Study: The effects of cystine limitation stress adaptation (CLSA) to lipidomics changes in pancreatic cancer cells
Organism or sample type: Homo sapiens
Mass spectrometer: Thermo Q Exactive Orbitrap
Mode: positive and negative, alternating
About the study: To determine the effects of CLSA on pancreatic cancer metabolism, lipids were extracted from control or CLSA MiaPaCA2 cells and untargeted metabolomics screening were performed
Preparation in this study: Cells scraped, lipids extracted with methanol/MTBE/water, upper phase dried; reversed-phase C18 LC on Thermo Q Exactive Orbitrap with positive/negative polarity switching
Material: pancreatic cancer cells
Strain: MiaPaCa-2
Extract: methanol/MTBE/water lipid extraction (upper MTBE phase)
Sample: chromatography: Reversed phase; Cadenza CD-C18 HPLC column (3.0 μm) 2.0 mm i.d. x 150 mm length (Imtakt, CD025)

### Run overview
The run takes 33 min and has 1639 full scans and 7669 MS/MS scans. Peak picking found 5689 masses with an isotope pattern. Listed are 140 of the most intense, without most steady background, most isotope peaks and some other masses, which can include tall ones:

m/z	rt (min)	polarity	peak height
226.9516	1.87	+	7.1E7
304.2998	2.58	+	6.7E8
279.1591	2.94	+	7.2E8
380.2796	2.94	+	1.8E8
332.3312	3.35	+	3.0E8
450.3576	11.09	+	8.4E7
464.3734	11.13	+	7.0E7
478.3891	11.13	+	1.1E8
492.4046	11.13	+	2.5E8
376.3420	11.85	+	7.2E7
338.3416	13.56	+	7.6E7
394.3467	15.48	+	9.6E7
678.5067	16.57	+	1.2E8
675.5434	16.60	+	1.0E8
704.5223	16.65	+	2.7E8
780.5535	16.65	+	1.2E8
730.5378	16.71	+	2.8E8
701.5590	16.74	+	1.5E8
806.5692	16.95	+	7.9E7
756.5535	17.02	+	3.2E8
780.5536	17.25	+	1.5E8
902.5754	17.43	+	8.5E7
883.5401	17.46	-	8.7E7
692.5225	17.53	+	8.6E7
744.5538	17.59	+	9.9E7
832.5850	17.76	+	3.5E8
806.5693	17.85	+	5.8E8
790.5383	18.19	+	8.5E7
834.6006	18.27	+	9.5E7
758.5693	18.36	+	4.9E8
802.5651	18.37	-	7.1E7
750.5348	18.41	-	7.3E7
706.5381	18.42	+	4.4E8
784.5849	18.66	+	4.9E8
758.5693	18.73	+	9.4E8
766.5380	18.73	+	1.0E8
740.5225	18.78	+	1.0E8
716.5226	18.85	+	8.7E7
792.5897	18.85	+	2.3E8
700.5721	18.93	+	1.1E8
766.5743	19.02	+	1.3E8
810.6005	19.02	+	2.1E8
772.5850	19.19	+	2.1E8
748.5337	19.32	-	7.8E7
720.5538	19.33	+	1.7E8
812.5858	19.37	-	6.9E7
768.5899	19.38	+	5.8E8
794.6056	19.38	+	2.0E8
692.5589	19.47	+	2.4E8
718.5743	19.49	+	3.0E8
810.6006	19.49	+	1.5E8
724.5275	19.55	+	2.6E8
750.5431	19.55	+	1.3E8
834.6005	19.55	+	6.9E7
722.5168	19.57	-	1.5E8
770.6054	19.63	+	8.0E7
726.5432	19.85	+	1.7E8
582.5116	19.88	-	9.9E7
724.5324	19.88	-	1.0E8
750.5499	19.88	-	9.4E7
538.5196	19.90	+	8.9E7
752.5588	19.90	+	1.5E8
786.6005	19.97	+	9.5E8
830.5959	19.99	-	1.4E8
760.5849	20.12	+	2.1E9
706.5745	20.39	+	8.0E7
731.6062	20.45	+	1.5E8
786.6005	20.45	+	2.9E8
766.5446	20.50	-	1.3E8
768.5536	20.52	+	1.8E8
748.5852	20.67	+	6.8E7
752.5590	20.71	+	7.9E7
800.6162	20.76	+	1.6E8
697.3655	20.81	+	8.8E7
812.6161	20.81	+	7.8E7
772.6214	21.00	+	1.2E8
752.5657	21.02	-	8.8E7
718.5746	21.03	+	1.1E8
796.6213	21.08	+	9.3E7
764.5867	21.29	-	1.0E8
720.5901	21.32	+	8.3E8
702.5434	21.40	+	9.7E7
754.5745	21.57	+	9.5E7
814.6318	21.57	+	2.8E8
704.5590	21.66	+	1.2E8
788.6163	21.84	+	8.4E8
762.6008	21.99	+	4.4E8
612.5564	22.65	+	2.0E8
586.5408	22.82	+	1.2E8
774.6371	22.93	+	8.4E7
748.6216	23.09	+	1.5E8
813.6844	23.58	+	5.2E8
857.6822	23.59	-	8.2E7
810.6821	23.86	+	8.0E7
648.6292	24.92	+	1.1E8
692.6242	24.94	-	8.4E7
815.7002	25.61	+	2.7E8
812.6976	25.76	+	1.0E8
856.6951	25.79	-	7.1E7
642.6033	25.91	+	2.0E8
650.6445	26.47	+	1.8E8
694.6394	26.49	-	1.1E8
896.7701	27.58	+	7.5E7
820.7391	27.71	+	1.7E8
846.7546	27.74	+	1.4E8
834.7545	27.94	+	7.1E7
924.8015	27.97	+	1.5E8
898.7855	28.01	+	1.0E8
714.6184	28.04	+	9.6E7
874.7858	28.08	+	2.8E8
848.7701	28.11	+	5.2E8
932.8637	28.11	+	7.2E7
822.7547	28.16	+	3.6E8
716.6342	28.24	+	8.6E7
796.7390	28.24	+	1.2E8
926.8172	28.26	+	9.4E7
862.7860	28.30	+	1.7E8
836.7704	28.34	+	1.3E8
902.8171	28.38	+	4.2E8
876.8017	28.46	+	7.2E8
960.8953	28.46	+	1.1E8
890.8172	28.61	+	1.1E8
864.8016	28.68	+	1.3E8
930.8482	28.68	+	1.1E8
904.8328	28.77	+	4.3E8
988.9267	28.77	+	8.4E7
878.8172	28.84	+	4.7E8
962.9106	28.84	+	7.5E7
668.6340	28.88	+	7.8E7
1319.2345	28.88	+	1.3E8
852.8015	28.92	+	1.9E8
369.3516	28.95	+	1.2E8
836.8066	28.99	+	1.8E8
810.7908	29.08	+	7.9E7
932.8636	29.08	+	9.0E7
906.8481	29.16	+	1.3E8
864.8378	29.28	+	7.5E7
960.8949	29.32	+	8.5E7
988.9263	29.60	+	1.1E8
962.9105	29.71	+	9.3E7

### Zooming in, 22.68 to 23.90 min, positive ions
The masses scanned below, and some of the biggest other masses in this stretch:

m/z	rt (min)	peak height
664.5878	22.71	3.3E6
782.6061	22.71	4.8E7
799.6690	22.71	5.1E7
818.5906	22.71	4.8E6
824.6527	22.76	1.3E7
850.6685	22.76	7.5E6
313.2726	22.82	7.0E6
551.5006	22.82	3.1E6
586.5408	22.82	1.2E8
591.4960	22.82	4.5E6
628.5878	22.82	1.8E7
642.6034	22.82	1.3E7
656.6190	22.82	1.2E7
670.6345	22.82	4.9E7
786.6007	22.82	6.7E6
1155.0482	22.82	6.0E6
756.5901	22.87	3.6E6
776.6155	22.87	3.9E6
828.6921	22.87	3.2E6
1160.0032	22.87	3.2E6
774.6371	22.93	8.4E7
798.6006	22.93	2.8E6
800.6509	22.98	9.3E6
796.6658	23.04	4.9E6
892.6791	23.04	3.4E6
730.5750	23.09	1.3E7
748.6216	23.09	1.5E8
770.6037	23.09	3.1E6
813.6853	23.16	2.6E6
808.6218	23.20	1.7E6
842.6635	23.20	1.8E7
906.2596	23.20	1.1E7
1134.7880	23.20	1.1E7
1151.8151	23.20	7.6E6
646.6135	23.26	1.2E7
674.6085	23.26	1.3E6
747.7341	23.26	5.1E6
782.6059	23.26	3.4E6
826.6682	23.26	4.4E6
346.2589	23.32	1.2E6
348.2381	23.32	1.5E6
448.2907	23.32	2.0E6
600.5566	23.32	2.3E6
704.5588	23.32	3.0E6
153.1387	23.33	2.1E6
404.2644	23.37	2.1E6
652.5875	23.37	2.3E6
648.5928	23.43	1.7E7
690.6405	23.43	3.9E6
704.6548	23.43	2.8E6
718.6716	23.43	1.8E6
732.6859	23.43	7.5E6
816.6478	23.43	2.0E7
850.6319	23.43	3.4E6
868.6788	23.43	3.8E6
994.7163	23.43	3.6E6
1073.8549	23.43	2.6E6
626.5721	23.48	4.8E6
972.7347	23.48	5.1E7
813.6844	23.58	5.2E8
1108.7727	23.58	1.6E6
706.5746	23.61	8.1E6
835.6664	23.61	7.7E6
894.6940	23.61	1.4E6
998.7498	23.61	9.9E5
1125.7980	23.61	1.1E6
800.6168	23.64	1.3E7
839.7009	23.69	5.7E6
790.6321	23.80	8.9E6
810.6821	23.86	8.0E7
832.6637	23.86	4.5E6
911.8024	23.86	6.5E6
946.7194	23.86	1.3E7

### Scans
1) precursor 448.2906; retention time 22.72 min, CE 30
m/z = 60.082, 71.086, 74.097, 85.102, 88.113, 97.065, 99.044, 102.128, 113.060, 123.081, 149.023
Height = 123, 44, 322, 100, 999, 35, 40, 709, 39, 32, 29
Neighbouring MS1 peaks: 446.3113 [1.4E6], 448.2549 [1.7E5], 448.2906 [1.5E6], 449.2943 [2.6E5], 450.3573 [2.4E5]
Formula only (level 4): ion C22H42NO8+; adduct uncertain.
Fragment ions: 71.086 = C5H11+; 85.102 = C6H13+; 99.044 = C5H7O2+

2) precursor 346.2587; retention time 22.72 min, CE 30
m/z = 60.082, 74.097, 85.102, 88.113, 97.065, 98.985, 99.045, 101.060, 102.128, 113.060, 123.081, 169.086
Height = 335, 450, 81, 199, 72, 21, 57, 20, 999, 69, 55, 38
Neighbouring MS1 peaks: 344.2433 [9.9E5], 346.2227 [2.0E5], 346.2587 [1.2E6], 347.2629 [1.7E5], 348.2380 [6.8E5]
Best ion formula, uncertain: C18H36NO5+.
Fragment ions: 60.082 = C3H10N+; 74.097 = C4H12N+; 85.102 = C6H13+; 88.113 = C5H14N+; 97.065 = C6H9O+; 99.045 = C5H7O2+; 102.128 = C6H16N+; 113.060 = C6H9O2+; 123.081 = C8H11O+

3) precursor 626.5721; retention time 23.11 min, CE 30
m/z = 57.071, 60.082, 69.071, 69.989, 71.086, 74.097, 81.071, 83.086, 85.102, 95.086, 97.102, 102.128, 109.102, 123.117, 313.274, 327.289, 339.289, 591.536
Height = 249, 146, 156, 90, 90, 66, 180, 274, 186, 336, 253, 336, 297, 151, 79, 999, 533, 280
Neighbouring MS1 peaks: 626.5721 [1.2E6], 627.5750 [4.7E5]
The ion is C38H76NO5+. Likely class: Glycerolipids.
Fragment ions: 57.071 = C4H9+; 69.071 = C5H9+; 71.086 = C5H11+; 81.071 = C6H9+; 83.086 = C6H11+; 85.102 = C6H13+; 95.086 = C7H11+; 97.102 = C7H13+; 109.102 = C8H13+; 123.117 = C9H15+; 313.274 = C19H37O3+; 327.289 = C20H39O3+; 339.289 = C21H39O3+; 591.536 = C38H71O4+

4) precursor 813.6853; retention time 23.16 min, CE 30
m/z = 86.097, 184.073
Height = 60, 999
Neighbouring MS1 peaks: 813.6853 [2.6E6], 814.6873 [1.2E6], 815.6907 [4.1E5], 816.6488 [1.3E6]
SM 42:2;O2, C47H93N2O6P, [M+H]+; sphingomyelin by its class-specific fragments. Sum composition; the individual chains are not resolved.
Fragment ions: 86.097 = C5H12N+; 184.073 = C5H15NO4P+

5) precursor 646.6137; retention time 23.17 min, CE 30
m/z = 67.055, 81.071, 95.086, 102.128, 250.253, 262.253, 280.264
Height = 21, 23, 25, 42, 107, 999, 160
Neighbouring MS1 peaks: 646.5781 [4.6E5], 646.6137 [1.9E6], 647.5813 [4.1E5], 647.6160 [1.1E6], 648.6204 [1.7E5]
C42H80NO3+; most likely C42H79NO3 as [M+H]+. No structure assigned.
Fragment ions: 102.128 = C6H16N+; 250.253 = C17H32N+; 262.253 = C18H32N+; 280.264 = C18H34NO+

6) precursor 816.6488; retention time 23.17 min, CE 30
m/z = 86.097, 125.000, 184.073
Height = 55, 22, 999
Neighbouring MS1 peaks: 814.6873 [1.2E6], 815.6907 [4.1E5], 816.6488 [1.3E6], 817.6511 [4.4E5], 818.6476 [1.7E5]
Lipid: PC 38:1 (C46H90NO8P, [M+H]+).
Fragment ions: 86.097 = C5H12N+; 184.073 = C5H15NO4P+

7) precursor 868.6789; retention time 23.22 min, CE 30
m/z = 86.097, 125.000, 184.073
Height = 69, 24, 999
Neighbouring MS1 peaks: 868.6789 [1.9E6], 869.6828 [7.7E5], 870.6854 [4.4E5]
C50H95NO8P+; most likely C50H94NO8P as [M+H]+. No structure assigned. Likely class: Glycerophospholipids.
Fragment ions: 86.097 = C5H12N+; 184.073 = C5H15NO4P+

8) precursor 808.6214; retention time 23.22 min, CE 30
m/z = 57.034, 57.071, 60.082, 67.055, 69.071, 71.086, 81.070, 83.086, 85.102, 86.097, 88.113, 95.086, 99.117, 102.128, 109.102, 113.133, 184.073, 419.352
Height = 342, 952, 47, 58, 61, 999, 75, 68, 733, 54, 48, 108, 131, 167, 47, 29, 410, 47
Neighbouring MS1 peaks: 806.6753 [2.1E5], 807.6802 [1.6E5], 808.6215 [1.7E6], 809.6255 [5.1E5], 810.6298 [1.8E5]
Best ion formula, uncertain: C47H87NO7P+.
Fragment ions: 57.034 = C3H5O+; 57.071 = C4H9+; 60.082 = C3H10N+; 67.055 = C5H7+; 69.071 = C5H9+; 71.086 = C5H11+; 81.070 = C6H9+; 83.086 = C6H11+; 85.102 = C6H13+; 86.097 = C5H12N+; 88.113 = C5H14N+; 95.086 = C7H11+; 99.117 = C7H15+; 102.128 = C6H16N+; 109.102 = C8H13+; 184.073 = C5H15NO4P+; 419.352 = C27H47O3+

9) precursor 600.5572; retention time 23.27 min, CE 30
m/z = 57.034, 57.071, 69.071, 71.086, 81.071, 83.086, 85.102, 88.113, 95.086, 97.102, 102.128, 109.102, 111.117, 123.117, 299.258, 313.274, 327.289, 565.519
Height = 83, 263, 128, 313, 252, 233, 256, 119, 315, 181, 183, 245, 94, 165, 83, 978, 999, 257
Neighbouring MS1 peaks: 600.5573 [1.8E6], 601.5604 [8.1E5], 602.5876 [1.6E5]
The ion is C36H74NO5+. Likely class: Glycerolipids.
Fragment ions: 57.034 = C3H5O+; 57.071 = C4H9+; 69.071 = C5H9+; 71.086 = C5H11+; 81.071 = C6H9+; 83.086 = C6H11+; 85.102 = C6H13+; 95.086 = C7H11+; 97.102 = C7H13+; 109.102 = C8H13+; 111.117 = C8H15+; 123.117 = C9H15+; 299.258 = C18H35O3+; 313.274 = C19H37O3+; 327.289 = C20H39O3+; 565.519 = C36H69O4+

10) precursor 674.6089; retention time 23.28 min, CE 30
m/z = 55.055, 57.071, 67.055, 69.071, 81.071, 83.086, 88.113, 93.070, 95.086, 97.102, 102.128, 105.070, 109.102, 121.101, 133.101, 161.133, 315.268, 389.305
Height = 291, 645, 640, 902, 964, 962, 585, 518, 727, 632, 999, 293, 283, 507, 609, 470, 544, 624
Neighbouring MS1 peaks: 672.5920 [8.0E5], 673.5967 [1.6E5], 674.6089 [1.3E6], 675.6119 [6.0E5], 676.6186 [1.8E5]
The ion is C43H80NO4+. Likely class: Glycerolipids.
Fragment ions: 55.055 = C4H7+; 57.071 = C4H9+; 67.055 = C5H7+; 69.071 = C5H9+; 81.071 = C6H9+; 83.086 = C6H11+; 93.070 = C7H9+; 95.086 = C7H11+; 97.102 = C7H13+; 105.070 = C8H9+; 109.102 = C8H13+; 121.101 = C9H13+; 133.101 = C10H13+; 161.133 = C12H17+; 315.268 = C22H35O+; 389.305 = C25H41O3+

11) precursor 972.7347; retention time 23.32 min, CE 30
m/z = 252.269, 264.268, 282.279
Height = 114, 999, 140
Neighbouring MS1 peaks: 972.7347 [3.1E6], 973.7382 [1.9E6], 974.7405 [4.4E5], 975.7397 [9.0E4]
C54H102NO13+; most likely C54H101NO13 as [M+H]+. No structure assigned.
Fragment ions: 252.269 = C17H34N+; 264.268 = C18H34N+; 282.279 = C18H36NO+

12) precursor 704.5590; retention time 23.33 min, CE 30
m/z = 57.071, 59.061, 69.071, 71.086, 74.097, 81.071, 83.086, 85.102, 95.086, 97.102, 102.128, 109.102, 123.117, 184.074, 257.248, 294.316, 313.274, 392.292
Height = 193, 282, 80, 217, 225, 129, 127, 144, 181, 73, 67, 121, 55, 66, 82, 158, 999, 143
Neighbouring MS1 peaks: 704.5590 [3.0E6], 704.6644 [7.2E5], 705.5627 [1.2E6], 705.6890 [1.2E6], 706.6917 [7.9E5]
[M+H]+ of PE O-34:1, C39H78NO7P.
Fragment ions: 57.071 = C4H9+; 69.071 = C5H9+; 71.086 = C5H11+; 74.097 = C4H12N+; 81.071 = C6H9+; 83.086 = C6H11+; 85.102 = C6H13+; 95.086 = C7H11+; 97.102 = C7H13+; 102.128 = C6H16N+; 109.102 = C8H13+; 123.117 = C9H15+; 184.074 = C5H15NO4P+; 257.248 = C16H33O2+; 294.316 = C20H40N+; 313.274 = C19H37O3+; 392.292 = C20H43NO4P+

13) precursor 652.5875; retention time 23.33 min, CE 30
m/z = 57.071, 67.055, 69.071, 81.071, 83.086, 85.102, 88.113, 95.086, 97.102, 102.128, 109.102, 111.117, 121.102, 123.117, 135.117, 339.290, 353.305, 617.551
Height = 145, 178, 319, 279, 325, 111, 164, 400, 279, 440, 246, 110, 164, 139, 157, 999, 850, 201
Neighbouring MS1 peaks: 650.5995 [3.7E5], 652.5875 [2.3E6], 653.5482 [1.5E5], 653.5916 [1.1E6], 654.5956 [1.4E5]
The ion is C40H78NO5+. Likely class: Glycerolipids.
Fragment ions: 57.071 = C4H9+; 67.055 = C5H7+; 69.071 = C5H9+; 81.071 = C6H9+; 83.086 = C6H11+; 85.102 = C6H13+; 95.086 = C7H11+; 97.102 = C7H13+; 109.102 = C8H13+; 111.117 = C8H15+; 121.102 = C9H13+; 123.117 = C9H15+; 135.117 = C10H15+; 339.290 = C21H39O3+; 353.305 = C22H41O3+; 617.551 = C40H73O4+

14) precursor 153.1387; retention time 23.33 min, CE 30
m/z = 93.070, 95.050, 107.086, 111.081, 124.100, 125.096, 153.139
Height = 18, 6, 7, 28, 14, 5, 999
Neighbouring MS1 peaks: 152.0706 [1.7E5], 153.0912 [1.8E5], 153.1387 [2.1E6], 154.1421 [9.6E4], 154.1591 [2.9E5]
Best ion formula, uncertain: C9H17N2+.
Fragment ions: 93.070 = C7H9+; 107.086 = C8H11+; 153.139 = C9H17N2+ precursor

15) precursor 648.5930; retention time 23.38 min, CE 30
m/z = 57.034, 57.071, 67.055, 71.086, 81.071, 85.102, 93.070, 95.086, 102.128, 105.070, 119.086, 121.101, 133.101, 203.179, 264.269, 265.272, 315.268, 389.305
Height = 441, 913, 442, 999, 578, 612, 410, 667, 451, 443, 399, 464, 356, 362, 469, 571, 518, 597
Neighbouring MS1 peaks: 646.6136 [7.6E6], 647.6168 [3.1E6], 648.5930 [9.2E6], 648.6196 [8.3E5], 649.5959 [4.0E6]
Best ion formula, uncertain: C41H78NO4+.
Fragment ions: 57.034 = C3H5O+; 57.071 = C4H9+; 67.055 = C5H7+; 71.086 = C5H11+; 81.071 = C6H9+; 85.102 = C6H13+; 93.070 = C7H9+; 95.086 = C7H11+; 105.070 = C8H9+; 119.086 = C9H11+; 121.101 = C9H13+; 133.101 = C10H13+; 203.179 = C15H23+; 264.269 = C18H34N+; 315.268 = C22H35O+

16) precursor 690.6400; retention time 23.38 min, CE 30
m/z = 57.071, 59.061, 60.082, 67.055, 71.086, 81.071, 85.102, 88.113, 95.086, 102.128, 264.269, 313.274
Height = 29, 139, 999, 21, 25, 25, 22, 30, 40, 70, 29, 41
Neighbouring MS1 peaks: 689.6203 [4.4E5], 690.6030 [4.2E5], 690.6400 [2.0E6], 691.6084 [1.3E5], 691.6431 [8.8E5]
Formula only (level 4): ion C44H84NO4+; adduct uncertain.
Fragment ions: 313.274 = C19H37O3+

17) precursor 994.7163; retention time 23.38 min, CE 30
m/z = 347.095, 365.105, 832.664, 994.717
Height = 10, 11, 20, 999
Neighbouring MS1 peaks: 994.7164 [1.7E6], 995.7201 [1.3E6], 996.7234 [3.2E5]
Appears at about the same time as scan 11, and the two masses fit one molecule, C54H101NO13, as [M+H]+ there and [M+Na]+ here. So this ion is probably C54H101NNaO13+.
Fragment ions: 347.095 = C12H20NaO10+; 365.105 = C12H22NaO11+; 832.664 = C48H91NNaO8+; 994.717 = C54H101NNaO13+ precursor

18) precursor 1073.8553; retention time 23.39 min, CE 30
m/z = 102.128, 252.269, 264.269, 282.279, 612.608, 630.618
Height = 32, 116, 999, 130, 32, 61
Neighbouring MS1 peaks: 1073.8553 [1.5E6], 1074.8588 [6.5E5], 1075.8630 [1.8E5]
[M+NH4]+ of Hex2Cer 48:2;O2, C60H113NO13.
Fragment ions: 252.269 = C17H34N+; 264.269 = C18H34N+; 282.279 = C18H36NO+; 630.618 = C42H80NO2+

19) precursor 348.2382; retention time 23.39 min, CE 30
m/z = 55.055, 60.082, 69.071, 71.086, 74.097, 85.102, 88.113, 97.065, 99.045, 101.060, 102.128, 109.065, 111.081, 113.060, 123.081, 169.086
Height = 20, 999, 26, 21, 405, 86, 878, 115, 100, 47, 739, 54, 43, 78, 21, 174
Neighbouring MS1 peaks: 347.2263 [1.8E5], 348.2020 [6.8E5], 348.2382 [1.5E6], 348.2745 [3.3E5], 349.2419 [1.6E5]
Best ion formula, uncertain: C17H34NO6+.
Fragment ions: 85.102 = C6H13+; 97.065 = C6H9O+; 99.045 = C5H7O2+; 101.060 = C5H9O2+; 109.065 = C7H9O+; 111.081 = C7H11O+; 113.060 = C6H9O2+; 169.086 = C9H13O3+

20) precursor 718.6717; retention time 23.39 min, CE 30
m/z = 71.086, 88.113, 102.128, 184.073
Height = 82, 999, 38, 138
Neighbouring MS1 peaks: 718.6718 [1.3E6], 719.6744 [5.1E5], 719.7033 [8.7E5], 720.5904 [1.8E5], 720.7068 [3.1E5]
The ion is best explained as C46H88NO4+.
Fragment ions: 71.086 = C5H11+

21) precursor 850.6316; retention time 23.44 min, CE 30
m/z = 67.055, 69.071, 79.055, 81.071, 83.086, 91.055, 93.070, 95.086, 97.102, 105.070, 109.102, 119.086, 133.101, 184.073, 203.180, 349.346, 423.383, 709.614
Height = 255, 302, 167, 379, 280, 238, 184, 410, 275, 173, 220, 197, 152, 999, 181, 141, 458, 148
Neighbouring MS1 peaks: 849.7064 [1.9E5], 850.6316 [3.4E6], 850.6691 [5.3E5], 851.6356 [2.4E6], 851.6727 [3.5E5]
The ion is C49H89NO8P+. Likely class: Glycerophospholipids.
Fragment ions: 67.055 = C5H7+; 69.071 = C5H9+; 79.055 = C6H7+; 81.071 = C6H9+; 83.086 = C6H11+; 91.055 = C7H7+; 93.070 = C7H9+; 95.086 = C7H11+; 97.102 = C7H13+; 105.070 = C8H9+; 109.102 = C8H13+; 119.086 = C9H11+; 133.101 = C10H13+; 184.073 = C5H15NO4P+; 203.180 = C15H23+; 349.346 = C24H45O+; 423.383 = C27H51O3+; 709.614 = C47H81O4+

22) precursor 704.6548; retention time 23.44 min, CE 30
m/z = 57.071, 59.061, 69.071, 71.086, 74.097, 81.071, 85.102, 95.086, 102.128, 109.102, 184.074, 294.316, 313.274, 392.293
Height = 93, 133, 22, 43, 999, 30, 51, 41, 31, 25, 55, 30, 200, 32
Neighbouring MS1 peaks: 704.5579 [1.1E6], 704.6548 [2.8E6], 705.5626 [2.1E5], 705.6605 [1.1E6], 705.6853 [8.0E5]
The ion is best explained as C45H86NO4+.
Fragment ions: 57.071 = C4H9+; 71.086 = C5H11+; 85.102 = C6H13+; 95.086 = C7H11+; 313.274 = C19H37O3+

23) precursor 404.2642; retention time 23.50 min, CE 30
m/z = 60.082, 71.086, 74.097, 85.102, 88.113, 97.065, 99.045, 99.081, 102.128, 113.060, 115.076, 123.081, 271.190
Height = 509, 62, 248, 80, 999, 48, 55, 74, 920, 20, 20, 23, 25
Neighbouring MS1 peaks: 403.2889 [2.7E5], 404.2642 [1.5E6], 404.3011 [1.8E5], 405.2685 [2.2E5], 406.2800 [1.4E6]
Ranked ion formulas (unconfirmed): C20H38NO7+ 0.87. Under C20H38NO7+: fragments: 99.081 C6H11O+, 99.045 C5H7O2+, 97.065 C6H9O+, 85.102 C6H13+, 71.086 C5H11+. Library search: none.

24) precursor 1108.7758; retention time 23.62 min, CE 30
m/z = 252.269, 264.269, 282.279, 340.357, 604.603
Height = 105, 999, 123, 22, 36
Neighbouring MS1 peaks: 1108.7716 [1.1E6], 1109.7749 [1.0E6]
C58H110NO18+; most likely C58H109NO18 as [M+H]+. No structure assigned.
Candidates for C58H109NO18 [M+H]+, with the chance of each: CCCCCCCCCCCCCC=CC(O)C(COC1OC(CO)C(OC2OC(CO)C(OC3OC(CO)C(O)C(O)C3O)C(O)C2O)C(O)C1O)NC(=O)CCCCCCCCCCCCCCCCCCCCC: 23%; iGb3Cer d18:1/22:0, CCCCCCCCCCCCCC=CC(O)C(COC1OC(CO)C(OC2OC(CO)C(O)C(OC3OC(CO)C(O)C(O)C3O)C2O)C(O)C1O)NC(=O)CCCCCCCCCCCCCCCCCCCCC: 11%; CCCCCCCCCCCCCC=CC(O)C(COC1OC(COC2OC(CO)C(OC3OC(CO)C(O)C(O)C3O)C(O)C2O)C(O)C(O)C1O)NC(=O)CCCCCCCCCCCCCCCCCCCCC: 4%; none of these: 62%
Fragment ions: 252.269 = C17H34N+; 264.269 = C18H34N+; 282.279 = C18H36NO+

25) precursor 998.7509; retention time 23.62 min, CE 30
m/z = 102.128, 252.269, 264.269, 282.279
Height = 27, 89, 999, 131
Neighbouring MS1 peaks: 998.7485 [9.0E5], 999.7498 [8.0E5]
C56H104NO13+; most likely C56H103NO13 as [M+H]+. No structure assigned. Likely class: Sphingolipids.
Fragment ions: 252.269 = C17H34N+; 264.269 = C18H34N+; 282.279 = C18H36NO+

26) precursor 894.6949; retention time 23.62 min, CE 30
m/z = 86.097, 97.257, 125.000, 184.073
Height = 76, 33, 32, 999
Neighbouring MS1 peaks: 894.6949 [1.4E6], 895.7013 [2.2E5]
C52H97NO8P+; most likely C52H96NO8P as [M+H]+. No structure assigned. Likely class: Glycerophospholipids.
Fragment ions: 86.097 = C5H12N+; 184.073 = C5H15NO4P+

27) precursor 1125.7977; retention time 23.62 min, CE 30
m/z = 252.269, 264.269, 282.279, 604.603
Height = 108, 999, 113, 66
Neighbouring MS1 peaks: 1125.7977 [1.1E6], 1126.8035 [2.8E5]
Elutes with scan 24, and together they fit one molecule, C58H109NO18, as [M+H]+ there and [M+NH4]+ here. The ion is then C58H113N2O18+.
Candidates for C58H109NO18 [M+NH4]+, with the chance of each: CCCCCCCCCCCCCC=CC(O)C(COC1OC(CO)C(OC2OC(CO)C(OC3OC(CO)C(O)C(O)C3O)C(O)C2O)C(O)C1O)NC(=O)CCCCCCCCCCCCCCCCCCCCC: 6%; iGb3Cer d18:1/22:0, CCCCCCCCCCCCCC=CC(O)C(COC1OC(CO)C(OC2OC(CO)C(O)C(OC3OC(CO)C(O)C(O)C3O)C2O)C(O)C1O)NC(=O)CCCCCCCCCCCCCCCCCCCCC: 4%; none of these: 90%
Fragment ions: 252.269 = C17H34N+; 264.269 = C18H34N+; 282.279 = C18H36NO+

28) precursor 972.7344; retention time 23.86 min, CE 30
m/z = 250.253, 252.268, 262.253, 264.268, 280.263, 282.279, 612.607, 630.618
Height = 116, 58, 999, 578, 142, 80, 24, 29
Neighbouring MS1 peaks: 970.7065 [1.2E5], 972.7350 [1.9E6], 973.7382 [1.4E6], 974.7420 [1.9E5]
A weak lead: Hex2Cer 42:2;O2, C54H101NO13, [M+H]+.
Fragment ions: 250.253 = C17H32N+; 252.268 = C17H34N+; 262.253 = C18H32N+; 264.268 = C18H34N+; 280.263 = C18H34NO+; 282.279 = C18H36NO+

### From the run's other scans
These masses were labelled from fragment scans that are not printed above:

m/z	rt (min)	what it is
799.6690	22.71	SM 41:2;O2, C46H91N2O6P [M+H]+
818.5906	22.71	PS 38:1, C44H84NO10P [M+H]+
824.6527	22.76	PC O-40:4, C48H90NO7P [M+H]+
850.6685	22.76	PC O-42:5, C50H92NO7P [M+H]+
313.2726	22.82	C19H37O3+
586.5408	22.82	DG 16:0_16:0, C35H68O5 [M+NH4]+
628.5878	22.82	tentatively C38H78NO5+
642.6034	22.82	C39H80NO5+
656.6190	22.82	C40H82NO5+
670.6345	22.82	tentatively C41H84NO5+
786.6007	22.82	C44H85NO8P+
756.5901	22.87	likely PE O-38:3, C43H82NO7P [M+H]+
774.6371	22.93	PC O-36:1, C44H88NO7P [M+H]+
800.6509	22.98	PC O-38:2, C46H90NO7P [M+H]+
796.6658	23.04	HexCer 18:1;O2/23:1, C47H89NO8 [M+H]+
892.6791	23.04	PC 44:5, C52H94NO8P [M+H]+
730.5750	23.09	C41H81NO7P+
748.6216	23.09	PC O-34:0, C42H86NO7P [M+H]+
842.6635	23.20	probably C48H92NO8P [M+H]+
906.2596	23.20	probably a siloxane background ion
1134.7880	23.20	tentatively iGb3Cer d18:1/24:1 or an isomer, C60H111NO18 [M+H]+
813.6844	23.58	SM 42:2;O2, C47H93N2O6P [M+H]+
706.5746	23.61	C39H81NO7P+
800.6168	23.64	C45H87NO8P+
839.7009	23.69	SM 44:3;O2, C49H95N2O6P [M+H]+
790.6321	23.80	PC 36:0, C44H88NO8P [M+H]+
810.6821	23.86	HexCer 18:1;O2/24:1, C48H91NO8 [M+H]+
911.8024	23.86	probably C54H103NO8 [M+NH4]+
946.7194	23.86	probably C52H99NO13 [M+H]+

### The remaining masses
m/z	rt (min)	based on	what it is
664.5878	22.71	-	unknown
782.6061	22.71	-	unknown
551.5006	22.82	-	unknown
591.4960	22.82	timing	probably [M+Na]+ of the molecule that gives 586.5408 (DG 16:0_16:0)
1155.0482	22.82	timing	probably [2M+NH4]+ of the molecule that gives 586.5408 (DG 16:0_16:0)
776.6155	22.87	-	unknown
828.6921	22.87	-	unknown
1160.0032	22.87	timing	probably [2M+Na]+ of the molecule that gives 586.5408 (DG 16:0_16:0)
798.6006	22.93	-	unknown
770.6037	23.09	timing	probably [M+Na]+ of the molecule that gives 748.6216 (PC O-34:0)
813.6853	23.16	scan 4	SM 42:2;O2, C47H93N2O6P [M+H]+
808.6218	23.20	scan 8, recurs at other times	tentatively C47H87NO7P+ (perhaps background, or a peak's tail)
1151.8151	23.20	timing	probably [M+NH4]+ of the molecule that gives 1134.7880 (tentatively iGb3Cer d18:1/24:1 or an isomer)
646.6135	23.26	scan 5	probably C42H79NO3 [M+H]+
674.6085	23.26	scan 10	C43H80NO4+
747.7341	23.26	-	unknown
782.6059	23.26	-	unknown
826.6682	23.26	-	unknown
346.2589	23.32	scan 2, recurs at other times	tentatively C18H36NO5+ (perhaps background, or a peak's tail)
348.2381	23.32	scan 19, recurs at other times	tentatively C17H34NO6+ (perhaps background, or a peak's tail)
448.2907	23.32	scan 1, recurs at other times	C22H42NO8+ (perhaps background, or a peak's tail)
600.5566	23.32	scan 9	C36H74NO5+
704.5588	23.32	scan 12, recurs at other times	PE O-34:1, C39H78NO7P [M+H]+ (perhaps background, or a peak's tail)
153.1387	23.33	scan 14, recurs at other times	tentatively C9H17N2+ (perhaps background, or a peak's tail)
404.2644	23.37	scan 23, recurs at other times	unknown (perhaps background, or a peak's tail)
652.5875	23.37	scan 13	C40H78NO5+
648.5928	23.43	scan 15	tentatively C41H78NO4+
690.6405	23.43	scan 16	C44H84NO4+
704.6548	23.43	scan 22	C45H86NO4+
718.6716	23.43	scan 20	C46H88NO4+
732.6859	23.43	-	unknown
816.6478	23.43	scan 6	PC 38:1, C46H90NO8P [M+H]+
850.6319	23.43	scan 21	C49H89NO8P+
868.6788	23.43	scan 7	probably C50H94NO8P [M+H]+
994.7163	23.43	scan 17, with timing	probably [M+Na]+ of the molecule that gives 972.7347 (tentatively Hex2Cer 42:2;O2)
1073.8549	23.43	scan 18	Hex2Cer 48:2;O2, C60H113NO13 [M+NH4]+
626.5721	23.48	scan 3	C38H76NO5+
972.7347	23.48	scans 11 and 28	tentatively Hex2Cer 42:2;O2, C54H101NO13 [M+H]+
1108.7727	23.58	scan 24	probably C58H109NO18 [M+H]+
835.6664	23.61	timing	probably [M+Na]+ of the molecule that gives 813.6844 (SM 42:2;O2)
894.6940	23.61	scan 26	probably C52H96NO8P [M+H]+
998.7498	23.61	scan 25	probably C56H103NO13 [M+H]+
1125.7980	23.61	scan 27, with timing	probably [M+NH4]+ of the molecule that gives 1108.7727 (C58H109NO18)
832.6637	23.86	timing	probably [M+Na]+ of the molecule that gives 810.6821 (HexCer 18:1;O2/24:1)

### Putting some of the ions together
- At 22.82 min, 4 masses probably come from one molecule, DG 16:0_16:0 (C35H68O5): 586.5408 [M+NH4]+, 591.4960 [M+Na]+, 1160.0032 [2M+Na]+ and 1155.0482 [2M+NH4]+.
- At 23.09 min, 2 masses probably come from one molecule, PC O-34:0 (C42H86NO7P): 748.6216 [M+H]+ and 770.6037 [M+Na]+.
- At 23.20 min, 2 masses probably come from one molecule, tentatively iGb3Cer d18:1/24:1 or an isomer (C60H111NO18): 1134.7880 [M+H]+ and 1151.8151 [M+NH4]+.
- At 23.48 min, 2 masses probably come from one molecule, tentatively Hex2Cer 42:2;O2 (C54H101NO13): 972.7347 [M+H]+ and 994.7163 [M+Na]+.
- At 23.58 min, 2 masses probably come from one molecule, SM 42:2;O2 (C47H93N2O6P): 813.6844 [M+H]+ and 835.6664 [M+Na]+.
- At 23.58 min, 2 masses probably come from one molecule, C58H109NO18: 1108.7727 [M+H]+ and 1125.7980 [M+NH4]+.
- At 23.86 min, 2 masses probably come from one molecule, HexCer 18:1;O2/24:1 (C48H91NO8): 810.6821 [M+H]+ and 832.6637 [M+Na]+.